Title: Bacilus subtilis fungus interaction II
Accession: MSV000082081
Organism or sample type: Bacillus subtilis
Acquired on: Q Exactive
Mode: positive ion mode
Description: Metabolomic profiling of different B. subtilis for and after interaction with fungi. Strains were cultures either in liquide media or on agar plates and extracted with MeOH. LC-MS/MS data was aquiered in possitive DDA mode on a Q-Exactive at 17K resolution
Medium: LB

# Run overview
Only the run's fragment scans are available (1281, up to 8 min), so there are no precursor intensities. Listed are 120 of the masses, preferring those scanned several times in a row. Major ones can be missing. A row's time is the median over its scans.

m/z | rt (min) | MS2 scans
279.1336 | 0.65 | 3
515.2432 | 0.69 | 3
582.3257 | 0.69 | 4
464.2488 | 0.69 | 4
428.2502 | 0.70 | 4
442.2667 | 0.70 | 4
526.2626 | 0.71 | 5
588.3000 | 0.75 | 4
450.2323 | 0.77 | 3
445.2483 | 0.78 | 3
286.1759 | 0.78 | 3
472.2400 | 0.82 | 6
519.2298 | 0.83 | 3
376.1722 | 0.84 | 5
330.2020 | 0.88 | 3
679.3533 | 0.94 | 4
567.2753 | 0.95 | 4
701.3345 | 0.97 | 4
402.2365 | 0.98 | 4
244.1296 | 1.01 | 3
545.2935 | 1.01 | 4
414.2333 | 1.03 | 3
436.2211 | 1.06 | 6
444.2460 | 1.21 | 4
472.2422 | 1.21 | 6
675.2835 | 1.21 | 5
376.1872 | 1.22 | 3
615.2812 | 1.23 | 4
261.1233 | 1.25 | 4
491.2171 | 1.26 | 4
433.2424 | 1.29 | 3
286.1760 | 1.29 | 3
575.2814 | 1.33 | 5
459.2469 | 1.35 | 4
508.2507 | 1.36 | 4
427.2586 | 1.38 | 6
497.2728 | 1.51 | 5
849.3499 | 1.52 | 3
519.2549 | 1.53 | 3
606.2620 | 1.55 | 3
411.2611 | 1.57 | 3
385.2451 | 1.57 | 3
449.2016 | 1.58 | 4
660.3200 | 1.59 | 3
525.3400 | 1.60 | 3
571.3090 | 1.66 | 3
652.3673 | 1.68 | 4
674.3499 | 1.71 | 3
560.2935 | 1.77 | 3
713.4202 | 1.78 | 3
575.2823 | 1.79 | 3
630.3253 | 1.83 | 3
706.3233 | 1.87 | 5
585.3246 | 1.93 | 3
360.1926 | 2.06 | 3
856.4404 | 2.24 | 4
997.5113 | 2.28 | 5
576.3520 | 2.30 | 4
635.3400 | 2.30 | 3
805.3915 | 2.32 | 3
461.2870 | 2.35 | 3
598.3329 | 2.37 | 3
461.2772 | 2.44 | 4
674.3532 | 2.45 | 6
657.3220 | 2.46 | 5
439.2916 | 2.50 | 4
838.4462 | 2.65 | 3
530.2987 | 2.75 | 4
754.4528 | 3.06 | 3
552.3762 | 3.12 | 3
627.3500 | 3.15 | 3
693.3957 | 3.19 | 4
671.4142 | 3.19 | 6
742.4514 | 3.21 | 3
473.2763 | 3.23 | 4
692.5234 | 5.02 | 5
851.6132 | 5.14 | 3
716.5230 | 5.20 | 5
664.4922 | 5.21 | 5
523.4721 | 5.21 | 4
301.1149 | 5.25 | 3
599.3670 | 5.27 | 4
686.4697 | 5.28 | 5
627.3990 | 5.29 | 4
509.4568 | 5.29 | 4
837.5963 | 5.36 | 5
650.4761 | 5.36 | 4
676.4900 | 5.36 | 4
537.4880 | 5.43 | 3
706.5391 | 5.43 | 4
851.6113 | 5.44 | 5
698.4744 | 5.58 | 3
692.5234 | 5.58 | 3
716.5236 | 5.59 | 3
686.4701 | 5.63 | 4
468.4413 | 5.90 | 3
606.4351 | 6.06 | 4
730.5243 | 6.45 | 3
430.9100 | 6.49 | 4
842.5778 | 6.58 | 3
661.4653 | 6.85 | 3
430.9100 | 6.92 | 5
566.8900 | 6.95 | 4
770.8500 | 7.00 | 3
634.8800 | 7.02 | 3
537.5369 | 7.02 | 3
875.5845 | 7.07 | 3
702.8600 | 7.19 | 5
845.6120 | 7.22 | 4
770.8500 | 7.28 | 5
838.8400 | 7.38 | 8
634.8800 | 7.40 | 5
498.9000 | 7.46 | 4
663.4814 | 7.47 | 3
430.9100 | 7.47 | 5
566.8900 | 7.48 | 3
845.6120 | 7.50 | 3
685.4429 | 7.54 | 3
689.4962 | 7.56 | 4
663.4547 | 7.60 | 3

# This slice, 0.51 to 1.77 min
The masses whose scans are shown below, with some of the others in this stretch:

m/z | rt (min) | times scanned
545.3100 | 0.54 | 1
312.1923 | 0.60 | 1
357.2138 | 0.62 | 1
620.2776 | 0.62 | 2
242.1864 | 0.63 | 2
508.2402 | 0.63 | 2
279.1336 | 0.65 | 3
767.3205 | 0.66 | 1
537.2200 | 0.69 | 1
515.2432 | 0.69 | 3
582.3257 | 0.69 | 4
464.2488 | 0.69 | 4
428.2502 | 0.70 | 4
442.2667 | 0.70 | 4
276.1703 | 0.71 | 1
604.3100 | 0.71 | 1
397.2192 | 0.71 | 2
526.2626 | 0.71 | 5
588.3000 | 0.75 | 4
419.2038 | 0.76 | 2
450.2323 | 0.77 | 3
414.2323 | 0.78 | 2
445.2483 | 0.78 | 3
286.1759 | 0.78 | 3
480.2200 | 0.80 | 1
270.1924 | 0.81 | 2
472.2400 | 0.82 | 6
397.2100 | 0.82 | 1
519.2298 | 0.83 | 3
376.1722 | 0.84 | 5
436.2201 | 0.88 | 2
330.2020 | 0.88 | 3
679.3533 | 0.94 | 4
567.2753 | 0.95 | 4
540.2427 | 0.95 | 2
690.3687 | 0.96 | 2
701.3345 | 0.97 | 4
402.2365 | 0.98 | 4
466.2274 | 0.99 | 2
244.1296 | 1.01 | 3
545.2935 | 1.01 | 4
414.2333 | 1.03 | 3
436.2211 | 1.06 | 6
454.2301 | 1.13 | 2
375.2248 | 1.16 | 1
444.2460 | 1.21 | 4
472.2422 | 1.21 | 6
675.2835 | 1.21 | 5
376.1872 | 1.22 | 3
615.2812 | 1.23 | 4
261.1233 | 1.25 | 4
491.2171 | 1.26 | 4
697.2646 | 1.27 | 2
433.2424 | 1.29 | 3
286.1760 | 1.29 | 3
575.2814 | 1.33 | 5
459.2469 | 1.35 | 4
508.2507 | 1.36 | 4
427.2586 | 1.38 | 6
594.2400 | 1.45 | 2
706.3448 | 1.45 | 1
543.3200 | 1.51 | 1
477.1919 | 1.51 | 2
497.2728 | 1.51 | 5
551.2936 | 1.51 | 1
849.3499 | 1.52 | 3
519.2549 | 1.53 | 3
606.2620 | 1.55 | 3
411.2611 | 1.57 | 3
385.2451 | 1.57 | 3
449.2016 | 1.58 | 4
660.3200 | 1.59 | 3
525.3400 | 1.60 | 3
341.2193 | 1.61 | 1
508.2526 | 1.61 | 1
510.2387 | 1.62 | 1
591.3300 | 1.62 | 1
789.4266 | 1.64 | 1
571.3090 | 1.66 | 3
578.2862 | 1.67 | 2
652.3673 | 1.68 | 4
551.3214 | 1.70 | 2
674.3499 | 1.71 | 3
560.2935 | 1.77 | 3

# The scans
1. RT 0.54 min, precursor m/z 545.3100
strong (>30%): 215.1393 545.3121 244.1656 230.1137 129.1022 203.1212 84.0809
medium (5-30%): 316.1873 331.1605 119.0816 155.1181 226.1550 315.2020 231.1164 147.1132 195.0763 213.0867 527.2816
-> Fragments with one fitting formula: 155.1181 C8H15N2O+, 147.1132 C6H15N2O2+, 129.1022 C6H13N2O+, 119.0816 C4H11N2O2+, 84.0809 C5H10N+.

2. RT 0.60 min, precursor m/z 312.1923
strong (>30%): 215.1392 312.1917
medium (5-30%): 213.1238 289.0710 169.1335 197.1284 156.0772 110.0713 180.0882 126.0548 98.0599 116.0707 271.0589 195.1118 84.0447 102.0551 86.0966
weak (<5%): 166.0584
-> Composition C15H26N3O4+; not identified further. (p = 1.00). Class: Polypeptides. Possibly formed in the source.
Peak formulas, by exact mass: 312.1917: C15H26N3O4+ precursor; 215.1392: C10H19N2O3+ (C5H7NO lost); 213.1238: C10H17N2O3+ (C5H9NO lost); 197.1284: C10H17N2O2+; 169.1335: C9H17N2O+; 156.0772: C6H10N3O2+; 126.0548: C6H8NO2+; 116.0707: C5H10NO2+; 110.0713: C5H8N3+; 102.0551: C4H8NO2+; 98.0599: C5H8NO+; 86.0966: C5H12N+; 84.0447: C4H6NO+

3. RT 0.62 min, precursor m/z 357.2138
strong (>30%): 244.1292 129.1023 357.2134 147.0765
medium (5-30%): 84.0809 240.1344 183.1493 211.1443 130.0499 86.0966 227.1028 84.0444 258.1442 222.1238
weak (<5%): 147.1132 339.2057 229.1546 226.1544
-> C16H29N4O5+; most likely C16H28N4O5 as [M+H]+. No structure assigned. (p = 0.98).
Peak formulas, by exact mass: 357.2134: C16H29N4O5+ precursor; 258.1442: C11H20N3O4+ (C5H9NO lost); 244.1292: C10H18N3O4+; 240.1344: C11H18N3O3+; 227.1028: C10H15N2O4+; 222.1238: C11H16N3O2+; 211.1443: C11H19N2O2+; 183.1493: C10H19N2O+; 147.0765: C5H11N2O3+; 130.0499: C5H8NO3+; 129.1023: C6H13N2O+; 86.0966: C5H12N+; 84.0809: C5H10N+; 84.0444: C4H6NO+

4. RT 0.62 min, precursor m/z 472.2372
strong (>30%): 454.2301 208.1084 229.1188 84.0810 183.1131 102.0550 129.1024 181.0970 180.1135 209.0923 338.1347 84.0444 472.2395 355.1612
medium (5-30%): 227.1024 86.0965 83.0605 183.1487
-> Fragments with one fitting formula: 129.1024 C6H13N2O+, 102.0550 C4H8NO2+, 86.0965 C5H12N+, 84.0810 C5H10N+, 84.0444 C4H6NO+, 83.0605 C4H7N2+.

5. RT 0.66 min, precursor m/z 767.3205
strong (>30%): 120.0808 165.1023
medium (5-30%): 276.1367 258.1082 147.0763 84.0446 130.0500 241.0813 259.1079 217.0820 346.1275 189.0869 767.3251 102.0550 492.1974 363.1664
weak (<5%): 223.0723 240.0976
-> C32H47N8O14+; most likely C32H46N8O14 as [M+H]+. No structure assigned. (p = 0.98). Class: Polypeptides.
Peak formulas, by exact mass: 767.3251: C32H47N8O14+ precursor; 492.1974: C23H30N3O9+; 259.1079: C14H15N2O3+; 258.1082: C10H16N3O5+; 241.0813: C10H13N2O5+; 240.0976: C10H14N3O4+; 217.0820: C8H13N2O5+; 189.0869: C7H13N2O4+; 165.1023: C9H13N2O+; 147.0763: C5H11N2O3+; 130.0500: C5H8NO3+; 120.0808: C8H10N+; 102.0550: C4H8NO2+; 84.0446: C4H6NO+
Candidates for C32H46N8O14 [M+H]+, with the chance of each: NC(=O)CCC(NC(=O)C(CCC(=O)O)NC(=O)C(CCC(=O)O)NC(=O)C(CO)NC(=O)C(CCC(N)=O)NC(=O)C(N)Cc1ccccc1)C(=O)O: 0.49; none of these: 0.51

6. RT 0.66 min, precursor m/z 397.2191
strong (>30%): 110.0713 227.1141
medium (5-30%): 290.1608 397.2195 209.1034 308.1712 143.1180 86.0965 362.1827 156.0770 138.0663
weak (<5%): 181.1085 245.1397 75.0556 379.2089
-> C17H29N6O5+; most likely C17H28N6O5 as [M+H]+. No structure assigned. (p = 1.00). Class: Polypeptides.
Peak formulas, by exact mass: 397.2195: C17H29N6O5+ precursor; 362.1827: C17H24N5O4+ (H2O + NH3 lost); 308.1712: C14H22N5O3+ (C3H7NO2 lost); 290.1608: C14H20N5O2+; 227.1141: C9H15N4O3+; 209.1034: C9H13N4O2+; 181.1085: C8H13N4O+; 156.0770: C6H10N3O2+; 143.1180: C7H15N2O+; 138.0663: C6H8N3O+; 110.0713: C5H8N3+; 86.0965: C5H12N+
Candidates for C17H28N6O5 [M+H]+, with the chance of each: CC(C)CC(NC(=O)CN)C(=O)NC(Cc1cnc[nH]1)C(=O)NC(C)C(=O)O (in silico): 0.12; CCC(C)C(NC(=O)CN)C(=O)NC(Cc1cnc[nH]1)C(=O)NC(C)C(=O)O (in silico): 0.10; none of these: 0.78

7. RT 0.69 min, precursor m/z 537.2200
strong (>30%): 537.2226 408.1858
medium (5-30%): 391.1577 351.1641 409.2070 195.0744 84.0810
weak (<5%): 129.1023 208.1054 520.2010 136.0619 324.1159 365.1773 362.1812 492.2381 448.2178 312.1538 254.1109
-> Fragments with one fitting formula: 136.0619 C5H6N5+, 129.1023 C6H13N2O+, 84.0810 C5H10N+.

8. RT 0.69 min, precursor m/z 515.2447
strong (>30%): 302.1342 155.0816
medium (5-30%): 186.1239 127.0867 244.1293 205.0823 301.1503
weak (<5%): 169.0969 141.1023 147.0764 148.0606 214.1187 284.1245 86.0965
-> C21H35N6O9+; most likely C21H34N6O9 as [M+H]+. No structure assigned. (p = 0.97). Class: Carboxylic acids and derivatives.
Peak formulas, by exact mass: 302.1342: C12H20N3O6+; 244.1293: C10H18N3O4+; 205.0823: C7H13N2O5+; 186.1239: C8H16N3O2+; 169.0969: C8H13N2O2+; 155.0816: C7H11N2O2+; 141.1023: C7H13N2O+; 127.0867: C6H11N2O+
Candidates for C21H34N6O9 [M+H]+, with the chance of each: CC(C)C(NC(=O)C(N)CC(N)=O)C(=O)N1CCCC1C(=O)NCC(=O)NC(CCC(=O)O)C(=O)O (in silico): 0.21; none of these: 0.79

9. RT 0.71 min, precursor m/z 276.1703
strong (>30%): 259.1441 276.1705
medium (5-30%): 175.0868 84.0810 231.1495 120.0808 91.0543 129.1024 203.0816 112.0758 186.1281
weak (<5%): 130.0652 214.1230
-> Composition C15H22N3O2+; not identified further. (p = 1.00).
Peak formulas, by exact mass: 276.1705: C15H22N3O2+ precursor; 259.1441: C15H19N2O2+ (NH3 lost); 231.1495: C14H19N2O+ (CH3NO lost); 203.0816: C11H11N2O2+ (C4H11N lost); 186.1281: C13H16N+ (C2H6N2O2 lost); 175.0868: C10H11N2O+; 130.0652: C9H8N+; 129.1024: C6H13N2O+; 120.0808: C8H10N+; 112.0758: C6H10NO+; 91.0543: C7H7+; 84.0810: C5H10N+
Candidates for C15H21N3O2 [M+H]+, with the chance of each: 3-(4-aminobutyl)-6-benzylpiperazine-2,5-dione, NCCCCC1NC(=O)C(Cc2ccccc2)NC1=O: 0.41; none of these: 0.59

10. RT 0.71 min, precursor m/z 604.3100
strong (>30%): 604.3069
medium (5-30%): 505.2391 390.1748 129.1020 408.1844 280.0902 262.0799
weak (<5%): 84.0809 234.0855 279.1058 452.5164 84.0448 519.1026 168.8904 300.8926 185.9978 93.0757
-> C26H43N7NaO8+; most likely C26H43N7O8 as [M+Na]+. No structure assigned. (p = 0.97).
Peak formulas, by exact mass: 604.3069: C26H43N7NaO8+ precursor; 262.0799: C10H13N3NaO4+; 234.0855: C9H13N3NaO3+; 129.1020: C6H13N2O+; 84.0809: C5H10N+; 84.0448: C4H6NO+
Candidates for C26H43N7O8 [M+Na]+, with the chance of each: CC(C)C(NC(=O)C1CCCN1C(=O)C(CCCCN)NC(=O)C(CCC(N)=O)NC(=O)C1CCC(=O)N1)C(=O)O (in silico): 0.14; none of these: 0.86

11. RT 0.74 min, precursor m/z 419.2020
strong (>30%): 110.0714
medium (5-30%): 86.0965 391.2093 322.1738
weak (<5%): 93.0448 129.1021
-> C17H28N6NaO5+; most likely C17H28N6O5 as [M+Na]+. No structure assigned. (p = 0.93). Class: Polypeptides. This ion alone may not settle the call.
Peak formulas, by exact mass: 322.1738: C14H25N3NaO4+ (C3H3N3O lost); 110.0714: C5H8N3+; 86.0965: C5H12N+

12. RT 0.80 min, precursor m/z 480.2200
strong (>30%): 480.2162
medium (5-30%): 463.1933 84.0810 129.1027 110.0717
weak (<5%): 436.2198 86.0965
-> Losses from the precursor: NH3 to 463.1933. Tentative formulas, best first: C19H34N3O11+, score 0.60; C20H38N3O6S2+, score 0.36. Under C19H34N3O11+: peaks explained: 463.1933 C19H31N2O11+, 129.1027 C6H13N2O+, 110.0717 C5H8N3+, 86.0965 C5H12N+, 84.0810 C5H10N+.

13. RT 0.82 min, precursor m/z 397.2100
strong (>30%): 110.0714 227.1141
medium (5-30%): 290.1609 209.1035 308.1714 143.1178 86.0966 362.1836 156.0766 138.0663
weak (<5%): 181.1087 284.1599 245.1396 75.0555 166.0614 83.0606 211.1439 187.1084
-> Fragments with one fitting formula: 156.0766 C6H10N3O2+, 143.1178 C7H15N2O+, 138.0663 C6H8N3O+, 110.0714 C5H8N3+, 86.0966 C5H12N+.

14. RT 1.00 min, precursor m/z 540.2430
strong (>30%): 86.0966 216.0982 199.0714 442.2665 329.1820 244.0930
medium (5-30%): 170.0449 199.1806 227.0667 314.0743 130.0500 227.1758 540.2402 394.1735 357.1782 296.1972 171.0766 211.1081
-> C20H39N5O10P+; most likely C20H38N5O10P as [M+H]+. No structure assigned. (p = 0.84).
Peak formulas, by exact mass: 540.2402: C20H39N5O10P+ precursor; 442.2665: C20H36N5O6+ (H3PO4 lost); 314.0743: C8H17N3O8P+; 296.1972: C15H26N3O3+; 244.0930: C9H14N3O5+; 227.1758: C12H23N2O2+; 227.0667: C9H11N2O5+; 216.0982: C8H14N3O4+; 211.1081: C10H15N2O3+; 199.1806: C11H23N2O+; 199.0714: C8H11N2O4+; 171.0766: C7H11N2O3+; 170.0449: C7H8NO4+; 130.0500: C5H8NO3+; 86.0966: C5H12N+

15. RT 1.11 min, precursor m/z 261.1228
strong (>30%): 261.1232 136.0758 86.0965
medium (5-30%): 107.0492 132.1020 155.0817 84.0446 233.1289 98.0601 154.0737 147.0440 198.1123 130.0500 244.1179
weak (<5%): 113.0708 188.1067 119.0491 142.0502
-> Composition C14H17N2O3+; not identified further. (p = 1.00).
Peak formulas, by exact mass: 261.1232: C14H17N2O3+ precursor; 233.1289: C13H17N2O2+ (CO lost); 155.0817: C7H11N2O2+; 147.0440: C9H7O2+; 136.0758: C8H10NO+; 130.0500: C5H8NO3+; 113.0708: C5H9N2O+; 107.0492: C7H7O+; 98.0601: C5H8NO+; 86.0965: C5H12N+; 84.0446: C4H6NO+

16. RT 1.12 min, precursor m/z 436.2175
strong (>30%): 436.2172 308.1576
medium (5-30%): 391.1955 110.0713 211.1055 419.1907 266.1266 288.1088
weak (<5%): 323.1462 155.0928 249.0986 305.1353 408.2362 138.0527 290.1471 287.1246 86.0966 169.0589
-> C18H31N5NaO6+; most likely C18H31N5O6 as [M+Na]+. No structure assigned. (p = 0.94). Class: Polypeptides.
Peak formulas, by exact mass: 436.2172: C18H31N5NaO6+ precursor; 419.1907: C18H28N4NaO6+ (NH3 lost); 391.1955: C17H28N4NaO5+ (CH3NO lost); 323.1462: C15H24NaO6+; 305.1353: C15H22NaO5+; 288.1088: C13H17N2NaO4+•; 266.1266: C13H18N2O4+•; 249.0986: C11H13N4O3+; 211.1055: C8H16N2NaO3+; 169.0589: C5H10N2NaO3+; 155.0928: C6H11N4O+; 138.0527: C5H9NNaO2+; 110.0713: C5H8N3+; 86.0966: C5H12N+
Candidates for C18H31N5O6 [M+Na]+, with the chance of each: CC(C)CC(N)C(=O)NCC(=O)N1CCCC1C(=O)NC(CCC(N)=O)C(=O)O (in silico): 0.07; CCC(C)C(N)C(=O)NCC(=O)N1CCCC1C(=O)NC(CCC(N)=O)C(=O)O (in silico): 0.03; none of these: 0.90

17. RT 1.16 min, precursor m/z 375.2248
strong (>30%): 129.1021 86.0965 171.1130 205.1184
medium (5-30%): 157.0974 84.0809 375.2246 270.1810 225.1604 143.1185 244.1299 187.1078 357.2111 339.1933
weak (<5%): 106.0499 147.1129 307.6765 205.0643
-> C16H31N4O6+; most likely C16H30N4O6 as [M+H]+. No structure assigned. (p = 1.00).
Peak formulas, by exact mass: 375.2246: C16H31N4O6+ precursor; 270.1810: C13H24N3O3+; 244.1299: C10H18N3O4+; 225.1604: C12H21N2O2+; 205.1184: C8H17N2O4+; 187.1078: C8H15N2O3+; 171.1130: C8H15N2O2+; 157.0974: C7H13N2O2+; 147.1129: C6H15N2O2+; 143.1185: C7H15N2O+; 129.1021: C6H13N2O+; 106.0499: C3H8NO3+; 86.0965: C5H12N+; 84.0809: C5H10N+
Candidates for C16H30N4O6 [M+H]+, with the chance of each: CCC(C)C(N)C(=O)NCC(=O)NC(C(=O)NC(CO)C(=O)O)C(C)C (in silico): 0.06; CC(C)CC(N)C(=O)NCC(=O)NC(C(=O)NC(CO)C(=O)O)C(C)C (in silico): 0.05; none of these: 0.89

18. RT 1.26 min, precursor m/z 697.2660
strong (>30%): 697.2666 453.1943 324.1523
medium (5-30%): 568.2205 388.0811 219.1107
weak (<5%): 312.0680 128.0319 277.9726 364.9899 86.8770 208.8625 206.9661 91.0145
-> C27H42N6NaO14+; most likely C27H42N6O14 as [M+Na]+. No structure assigned. This scan alone may not settle the call. (p = 0.88).
Peak formulas, by exact mass: 697.2666: C27H42N6NaO14+ precursor; 388.0811: C8H19N3NaO13+; 219.1107: C10H16N2NaO2+; 128.0319: C3H7NNaO3+

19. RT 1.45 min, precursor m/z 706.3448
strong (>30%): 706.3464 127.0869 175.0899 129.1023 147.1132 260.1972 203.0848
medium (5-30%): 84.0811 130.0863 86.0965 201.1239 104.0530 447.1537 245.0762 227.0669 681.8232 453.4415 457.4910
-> C29H52N7O11S+; most likely C29H51N7O11S as [M+H]+. No structure assigned. (p = 0.97).
Peak formulas, by exact mass: 706.3464: C29H52N7O11S+ precursor; 447.1537: C17H27N4O8S+; 260.1972: C12H26N3O3+; 245.0762: C9H13N2O6+; 201.1239: C9H17N2O3+; 175.0899: C7H15N2OS+; 147.1132: C6H15N2O2+; 130.0863: C6H12NO2+; 129.1023: C6H13N2O+; 127.0869: C6H11N2O+; 104.0530: C4H10NS+; 86.0965: C5H12N+; 84.0811: C5H10N+

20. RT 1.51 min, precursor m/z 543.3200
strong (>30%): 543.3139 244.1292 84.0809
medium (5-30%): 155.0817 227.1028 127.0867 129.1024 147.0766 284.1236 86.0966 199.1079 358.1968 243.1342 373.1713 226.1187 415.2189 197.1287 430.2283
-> Fragments with one fitting formula: 155.0817 C7H11N2O2+, 147.0766 C5H11N2O3+, 129.1024 C6H13N2O+, 127.0867 C6H11N2O+, 86.0966 C5H12N+, 84.0809 C5H10N+.

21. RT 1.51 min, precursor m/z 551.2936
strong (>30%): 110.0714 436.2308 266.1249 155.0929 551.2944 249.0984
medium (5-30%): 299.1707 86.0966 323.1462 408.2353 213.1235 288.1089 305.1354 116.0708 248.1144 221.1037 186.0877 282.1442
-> C24H39N8O7+; most likely C24H38N8O7 as [M+H]+. No structure assigned. (p = 1.00).
Peak formulas, by exact mass: 551.2944: C24H39N8O7+ precursor; 436.2308: C19H30N7O5+; 408.2353: C18H30N7O4+; 323.1462: C13H19N6O4+; 299.1707: C13H23N4O4+; 282.1442: C13H20N3O4+; 249.0984: C11H13N4O3+; 248.1144: C11H14N5O2+; 221.1037: C10H13N4O2+; 213.1235: C10H17N2O3+; 186.0877: C7H12N3O3+; 155.0929: C6H11N4O+; 116.0708: C5H10NO2+; 110.0714: C5H8N3+; 86.0966: C5H12N+
Candidates for C24H38N8O7 [M+H]+, with the chance of each: CCC(C)C(NC(=O)CNC(=O)C(CCC(N)=O)NC(=O)C(N)Cc1cnc[nH]1)C(=O)N1CCCC1C(=O)O (in silico): 0.07; CC(C)CC(NC(=O)CNC(=O)C(CCC(N)=O)NC(=O)C(N)Cc1cnc[nH]1)C(=O)N1CCCC1C(=O)O (in silico): 0.05; none of these: 0.88

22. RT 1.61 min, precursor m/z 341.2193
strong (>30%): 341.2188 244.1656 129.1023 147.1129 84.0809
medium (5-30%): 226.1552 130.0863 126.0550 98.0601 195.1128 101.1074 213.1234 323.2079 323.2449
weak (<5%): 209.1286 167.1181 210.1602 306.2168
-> Composition C16H29N4O4+; not identified further. (p = 1.00).
Peak formulas, by exact mass: 341.2188: C16H29N4O4+ precursor; 323.2079: C16H27N4O3+ (H2O lost); 244.1656: C11H22N3O3+ (C5H7NO lost); 226.1552: C11H20N3O2+; 213.1234: C10H17N2O3+; 209.1286: C11H17N2O2+; 195.1128: C10H15N2O2+; 167.1181: C9H15N2O+; 147.1129: C6H15N2O2+; 130.0863: C6H12NO2+; 129.1023: C6H13N2O+; 126.0550: C6H8NO2+; 101.1074: C5H13N2+; 98.0601: C5H8NO+; 84.0809: C5H10N+

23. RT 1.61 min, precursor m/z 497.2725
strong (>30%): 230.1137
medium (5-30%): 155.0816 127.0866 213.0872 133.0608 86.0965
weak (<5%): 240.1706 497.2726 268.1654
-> [M+H]+ of C22H36N6O7; a weak lead is CCC(C)C(NC(=O)C1CCCN1C(=O)CN)C(=O)N1CCCC1C(=O)NC(CC(N)=O)C(=O)O or something close to it. (p = 0.52). Class: Polypeptides.
Peak formulas, by exact mass: 497.2726: C22H37N6O7+ precursor; 230.1137: C9H16N3O4+; 213.0872: C9H13N2O4+; 155.0816: C7H11N2O2+; 133.0608: C4H9N2O3+; 127.0866: C6H11N2O+; 86.0965: C5H12N+

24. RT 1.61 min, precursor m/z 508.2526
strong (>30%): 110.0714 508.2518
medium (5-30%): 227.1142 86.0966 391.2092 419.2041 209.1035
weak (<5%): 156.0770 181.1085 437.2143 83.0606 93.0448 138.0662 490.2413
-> C22H34N7O7+; most likely C22H33N7O7 as [M+H]+. No structure assigned. (p = 0.96).
Peak formulas, by exact mass: 508.2518: C22H34N7O7+ precursor; 419.2041: C19H27N6O5+ (C3H7NO2 lost); 391.2092: C18H27N6O4+; 227.1142: C9H15N4O3+; 209.1035: C9H13N4O2+; 110.0714: C5H8N3+; 86.0966: C5H12N+
Candidates for C22H33N7O7 [M+H]+, with the chance of each: CCC(C)C(NC(=O)CNC(=O)C1CCC(=O)N1)C(=O)NC(Cc1cnc[nH]1)C(=O)NC(C)C(=O)O (in silico): 0.21; none of these: 0.79

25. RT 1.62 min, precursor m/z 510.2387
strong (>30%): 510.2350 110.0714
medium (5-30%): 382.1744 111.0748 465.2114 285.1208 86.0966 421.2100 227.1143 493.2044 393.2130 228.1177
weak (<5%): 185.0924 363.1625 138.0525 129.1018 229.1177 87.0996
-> Fragments with one fitting formula: 110.0714 C5H8N3+, 86.0966 C5H12N+.

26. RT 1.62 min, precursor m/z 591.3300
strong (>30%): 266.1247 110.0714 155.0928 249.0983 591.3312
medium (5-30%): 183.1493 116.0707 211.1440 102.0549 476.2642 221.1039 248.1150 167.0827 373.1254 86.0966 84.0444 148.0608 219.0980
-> Fragments with one fitting formula: 155.0928 C6H11N4O+, 148.0608 C5H10NO4+, 116.0707 C5H10NO2+, 110.0714 C5H8N3+, 102.0549 C4H8NO2+, 86.0966 C5H12N+, 84.0444 C4H6NO+.

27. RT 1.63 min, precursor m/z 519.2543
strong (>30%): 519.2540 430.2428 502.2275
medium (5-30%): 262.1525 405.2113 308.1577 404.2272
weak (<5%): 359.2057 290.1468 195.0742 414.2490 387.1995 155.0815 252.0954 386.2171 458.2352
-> Comes out with scan 23, and together they fit one molecule, C22H36N6O7, as [M+H]+ there and [M+Na]+ here. So this ion is probably C22H36N6NaO7+.
Peak formulas, by exact mass: 519.2540: C22H36N6NaO7+ precursor; 502.2275: C22H33N5NaO7+ (NH3 lost); 430.2428: C20H33N5NaO4+ (C2H3NO3 lost); 404.2272: C18H31N5NaO4+; 262.1525: C12H21N3NaO2+; 195.0742: C7H12N2NaO3+
Candidates for C22H36N6O7 [M+Na]+, with the chance of each: CCC(C)C(NC(=O)C1CCCN1C(=O)CN)C(=O)N1CCCC1C(=O)NC(CC(N)=O)C(=O)O: 0.08; CC(C)CC(NC(=O)C1CCCN1C(=O)CN)C(=O)N1CCCC1C(=O)NC(CC(N)=O)C(=O)O (in silico): 0.03; none of these: 0.89

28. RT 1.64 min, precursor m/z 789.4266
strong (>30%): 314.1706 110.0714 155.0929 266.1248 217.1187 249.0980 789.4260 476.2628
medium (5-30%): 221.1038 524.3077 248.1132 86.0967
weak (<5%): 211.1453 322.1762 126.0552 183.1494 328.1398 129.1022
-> Ion formula probably C36H57N10O10+. (p = 0.68).
Peak formulas, by exact mass: 789.4260: C36H57N10O10+ precursor; 314.1706: C14H24N3O5+; 248.1132: C10H18NO6+; 221.1038: C10H13N4O2+; 217.1187: C9H17N2O4+; 155.0929: C6H11N4O+; 110.0714: C5H8N3+; 86.0967: C5H12N+
Candidates for C36H56N10O10 [M+H]+, with the chance of each: CC(C)CC(NC(=O)C1CCCN1C(=O)C(CCC(N)=O)NC(=O)C(N)Cc1cnc[nH]1)C(=O)N1CCCC1C(=O)N1CCCC1C(=O)NC(C(=O)O)C(C)O (in silico): 0.08; CCC(C)C(NC(=O)C1CCCN1C(=O)C(CCC(N)=O)NC(=O)C(N)Cc1cnc[nH]1)C(=O)N1CCCC1C(=O)N1CCCC1C(=O)NC(C(=O)O)C(C)O (in silico): 0.03; none of these: 0.89

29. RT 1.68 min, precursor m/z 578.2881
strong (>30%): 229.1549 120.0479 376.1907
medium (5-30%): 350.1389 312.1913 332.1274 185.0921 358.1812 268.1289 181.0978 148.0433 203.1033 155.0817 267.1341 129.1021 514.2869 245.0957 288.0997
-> C24H44N5O9S+; most likely C24H43N5O9S as [M+H]+. No structure assigned. (p = 0.83).
Peak formulas, by exact mass: 514.2869: C23H40N5O8+ (CH4OS lost); 376.1907: C16H30N3O5S+; 350.1389: C13H24N3O6S+; 332.1274: C13H22N3O5S+; 312.1913: C15H26N3O4+; 268.1289: C12H18N3O4+; 267.1341: C13H19N2O4+; 229.1549: C11H21N2O3+; 203.1033: C8H15N2O4+; 185.0921: C8H13N2O3+; 181.0978: C9H13N2O2+; 155.0817: C7H11N2O2+; 148.0433: C5H10NO2S+; 129.1021: C6H13N2O+; 120.0479: C4H10NOS+

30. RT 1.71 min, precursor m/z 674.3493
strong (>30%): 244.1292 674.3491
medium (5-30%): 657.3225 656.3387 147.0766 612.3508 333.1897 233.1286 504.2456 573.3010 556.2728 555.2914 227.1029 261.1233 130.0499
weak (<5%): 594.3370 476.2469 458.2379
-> C30H49N7NaO9+; most likely C30H49N7O9 as [M+Na]+. No structure assigned. (p = 0.91). Class: Polypeptides. This ion alone may not settle the call.
Peak formulas, by exact mass: 674.3491: C30H49N7NaO9+ precursor; 657.3225: C30H46N6NaO9+ (NH3 lost); 656.3387: C30H47N7NaO8+ (H2O lost); 612.3508: C29H47N7NaO6+ (CH2O3 lost); 261.1233: C14H17N2O3+; 233.1286: C13H17N2O2+; 227.1029: C10H15N2O4+; 147.0766: C5H11N2O3+; 130.0499: C5H8NO3+

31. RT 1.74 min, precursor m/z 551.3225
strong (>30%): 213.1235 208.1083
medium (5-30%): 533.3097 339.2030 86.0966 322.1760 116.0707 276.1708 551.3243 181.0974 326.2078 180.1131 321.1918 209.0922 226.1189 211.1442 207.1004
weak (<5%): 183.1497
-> C26H43N6O7+; most likely C26H42N6O7 as [M+H]+. No structure assigned. (p = 0.99).
Peak formulas, by exact mass: 551.3243: C26H43N6O7+ precursor; 533.3097: C26H41N6O6+ (H2O lost); 339.2030: C16H27N4O4+; 326.2078: C16H28N3O4+; 322.1760: C16H24N3O4+; 276.1708: C15H22N3O2+; 226.1189: C10H16N3O3+; 213.1235: C10H17N2O3+; 211.1442: C11H19N2O2+; 209.0922: C10H13N2O3+; 208.1083: C10H14N3O2+; 183.1497: C10H19N2O+; 181.0974: C9H13N2O2+; 180.1131: C9H14N3O+; 116.0707: C5H10NO2+; 86.0966: C5H12N+
Candidates for C26H42N6O7 [M+H]+, with the chance of each: CC(C)CC(NC(=O)C1CCCN1C(=O)C(N)CCC(N)=O)C(=O)N1CCCC1C(=O)N1CCCC1C(=O)O (in silico): 0.08; CCC(C)C(NC(=O)C(CCC(N)=O)NC(=O)C1CCCN1)C(=O)N1CCCC1C(=O)N1CCCC1C(=O)O (in silico): 0.03; CCC(C)C(NC(=O)C1CCCN1C(=O)C(N)CCC(N)=O)C(=O)N1CCCC1C(=O)N1CCCC1C(=O)O (in silico): 0.03; none of these: 0.86

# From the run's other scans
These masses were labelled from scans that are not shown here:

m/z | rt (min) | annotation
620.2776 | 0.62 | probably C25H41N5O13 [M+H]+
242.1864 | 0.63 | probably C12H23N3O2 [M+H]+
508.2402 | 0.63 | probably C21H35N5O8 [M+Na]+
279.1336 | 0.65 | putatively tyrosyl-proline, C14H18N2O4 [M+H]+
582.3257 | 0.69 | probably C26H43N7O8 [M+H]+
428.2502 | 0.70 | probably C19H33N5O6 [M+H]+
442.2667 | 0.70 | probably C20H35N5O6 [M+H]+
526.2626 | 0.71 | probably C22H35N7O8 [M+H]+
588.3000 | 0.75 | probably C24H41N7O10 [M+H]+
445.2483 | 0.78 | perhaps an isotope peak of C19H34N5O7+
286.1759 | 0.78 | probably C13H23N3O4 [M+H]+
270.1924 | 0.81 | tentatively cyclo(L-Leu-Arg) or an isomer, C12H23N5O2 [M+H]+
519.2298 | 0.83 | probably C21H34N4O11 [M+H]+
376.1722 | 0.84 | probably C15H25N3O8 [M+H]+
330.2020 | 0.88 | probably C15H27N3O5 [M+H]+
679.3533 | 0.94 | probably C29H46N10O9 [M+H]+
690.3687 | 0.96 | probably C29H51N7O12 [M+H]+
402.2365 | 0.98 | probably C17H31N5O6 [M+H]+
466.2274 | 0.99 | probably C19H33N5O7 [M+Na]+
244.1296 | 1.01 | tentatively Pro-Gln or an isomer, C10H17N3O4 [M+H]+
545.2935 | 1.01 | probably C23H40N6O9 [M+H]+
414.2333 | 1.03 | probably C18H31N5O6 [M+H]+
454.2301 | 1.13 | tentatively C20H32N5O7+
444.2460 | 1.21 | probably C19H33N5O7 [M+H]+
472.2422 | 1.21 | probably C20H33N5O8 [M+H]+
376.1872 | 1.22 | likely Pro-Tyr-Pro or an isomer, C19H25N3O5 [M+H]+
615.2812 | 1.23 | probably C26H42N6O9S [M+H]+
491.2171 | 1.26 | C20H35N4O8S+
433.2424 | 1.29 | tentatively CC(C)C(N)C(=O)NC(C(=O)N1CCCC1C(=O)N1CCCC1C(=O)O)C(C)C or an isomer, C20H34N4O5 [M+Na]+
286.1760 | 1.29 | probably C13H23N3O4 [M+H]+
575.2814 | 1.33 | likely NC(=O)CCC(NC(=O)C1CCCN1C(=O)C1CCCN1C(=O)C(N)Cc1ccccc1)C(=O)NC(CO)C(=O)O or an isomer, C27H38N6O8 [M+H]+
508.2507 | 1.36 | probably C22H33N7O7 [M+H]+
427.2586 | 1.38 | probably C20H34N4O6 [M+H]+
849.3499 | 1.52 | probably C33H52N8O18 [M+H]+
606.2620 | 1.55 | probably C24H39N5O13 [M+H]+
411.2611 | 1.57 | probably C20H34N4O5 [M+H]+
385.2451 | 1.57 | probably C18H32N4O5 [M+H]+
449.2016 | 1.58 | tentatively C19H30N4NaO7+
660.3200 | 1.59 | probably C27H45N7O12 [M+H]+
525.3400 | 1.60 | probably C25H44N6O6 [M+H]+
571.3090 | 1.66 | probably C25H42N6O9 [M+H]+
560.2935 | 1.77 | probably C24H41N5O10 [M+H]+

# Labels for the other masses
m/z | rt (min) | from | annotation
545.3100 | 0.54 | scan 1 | unassigned
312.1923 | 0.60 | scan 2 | C15H26N3O4+
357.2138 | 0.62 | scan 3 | probably C16H28N4O5 [M+H]+
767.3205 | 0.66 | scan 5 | probably C32H46N8O14 [M+H]+
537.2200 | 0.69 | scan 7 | unassigned
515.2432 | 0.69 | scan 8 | probably C21H34N6O9 [M+H]+
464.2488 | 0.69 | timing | probably [M+Na]+ of the molecule that gives 442.2667 (C20H35N5O6)
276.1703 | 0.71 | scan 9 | C15H22N3O2+
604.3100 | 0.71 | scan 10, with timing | probably [M+Na]+ of the molecule that gives 582.3257 (C26H43N7O8)
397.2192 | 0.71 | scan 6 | probably C17H28N6O5 [M+H]+
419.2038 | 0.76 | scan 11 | probably C17H28N6O5 [M+Na]+
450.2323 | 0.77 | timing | probably [M+Na]+ of the molecule that gives 428.2502 (C19H33N5O6)
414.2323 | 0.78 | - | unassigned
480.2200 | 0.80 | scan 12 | unassigned
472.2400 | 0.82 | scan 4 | unassigned
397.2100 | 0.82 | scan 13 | unassigned
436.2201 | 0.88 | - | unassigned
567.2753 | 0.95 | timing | probably [M+Na]+ of the molecule that gives 545.2935 (C23H40N6O9)
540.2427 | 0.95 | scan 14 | probably C20H38N5O10P [M+H]+
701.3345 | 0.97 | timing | probably [M+Na]+ of the molecule that gives 679.3533 (C29H46N10O9)
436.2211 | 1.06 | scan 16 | probably C18H31N5O6 [M+Na]+
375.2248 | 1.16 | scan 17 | probably C16H30N4O6 [M+H]+
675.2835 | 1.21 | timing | probably [M+H]+ of the molecule that gives 697.2646 (C27H42N6O14)
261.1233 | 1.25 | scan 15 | C14H17N2O3+
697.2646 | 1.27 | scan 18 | probably C27H42N6O14 [M+Na]+
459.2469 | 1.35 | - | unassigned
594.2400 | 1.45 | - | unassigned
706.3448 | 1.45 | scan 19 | probably C29H51N7O11S [M+H]+
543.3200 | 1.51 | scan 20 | unassigned
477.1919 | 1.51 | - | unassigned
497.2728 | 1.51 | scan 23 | tentatively CCC(C)C(NC(=O)C1CCCN1C(=O)CN)C(=O)N1CCCC1C(=O)NC(CC(N)=O)C(=O)O or an isomer, C22H36N6O7 [M+H]+
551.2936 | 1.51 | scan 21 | probably C24H38N8O7 [M+H]+
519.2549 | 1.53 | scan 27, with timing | probably [M+Na]+ of the molecule that gives 497.2728 (C22H36N6O7)
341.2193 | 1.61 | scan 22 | C16H29N4O4+
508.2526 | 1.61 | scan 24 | probably C22H33N7O7 [M+H]+
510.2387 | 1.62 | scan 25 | unassigned
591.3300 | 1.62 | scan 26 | unassigned
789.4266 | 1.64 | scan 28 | tentatively C36H57N10O10+
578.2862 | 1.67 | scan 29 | probably C24H43N5O9S [M+H]+
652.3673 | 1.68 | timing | probably [M+H]+ of the molecule that gives 674.3499 (C30H49N7O9)
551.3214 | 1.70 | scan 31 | probably C26H42N6O7 [M+H]+
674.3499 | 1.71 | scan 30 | probably C30H49N7O9 [M+Na]+

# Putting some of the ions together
- At 0.69 min, 2 masses probably come from one molecule, C26H43N7O8: 582.3257 [M+H]+ and 604.3100 [M+Na]+.
- At 0.70 min, 2 masses probably come from one molecule, C19H33N5O6: 428.2502 [M+H]+ and 450.2323 [M+Na]+.
- At 0.70 min, 2 masses probably come from one molecule, C20H35N5O6: 442.2667 [M+H]+ and 464.2488 [M+Na]+.
- At 0.94 min, 2 masses probably come from one molecule, C29H46N10O9: 679.3533 [M+H]+ and 701.3345 [M+Na]+.
- At 1.01 min, 2 masses probably come from one molecule, C23H40N6O9: 545.2935 [M+H]+ and 567.2753 [M+Na]+.
- At 1.27 min, 2 masses probably come from one molecule, C27H42N6O14: 697.2646 [M+Na]+ and 675.2835 [M+H]+.
- At 1.51 min, 2 masses probably come from one molecule, tentatively CCC(C)C(NC(=O)C1CCCN1C(=O)CN)C(=O)N1CCCC1C(=O)NC(CC(N)=O)C(=O)O or an isomer (C22H36N6O7): 497.2728 [M+H]+ and 519.2549 [M+Na]+.
- At 1.71 min, 2 masses probably come from one molecule, C30H49N7O9: 674.3499 [M+Na]+ and 652.3673 [M+H]+.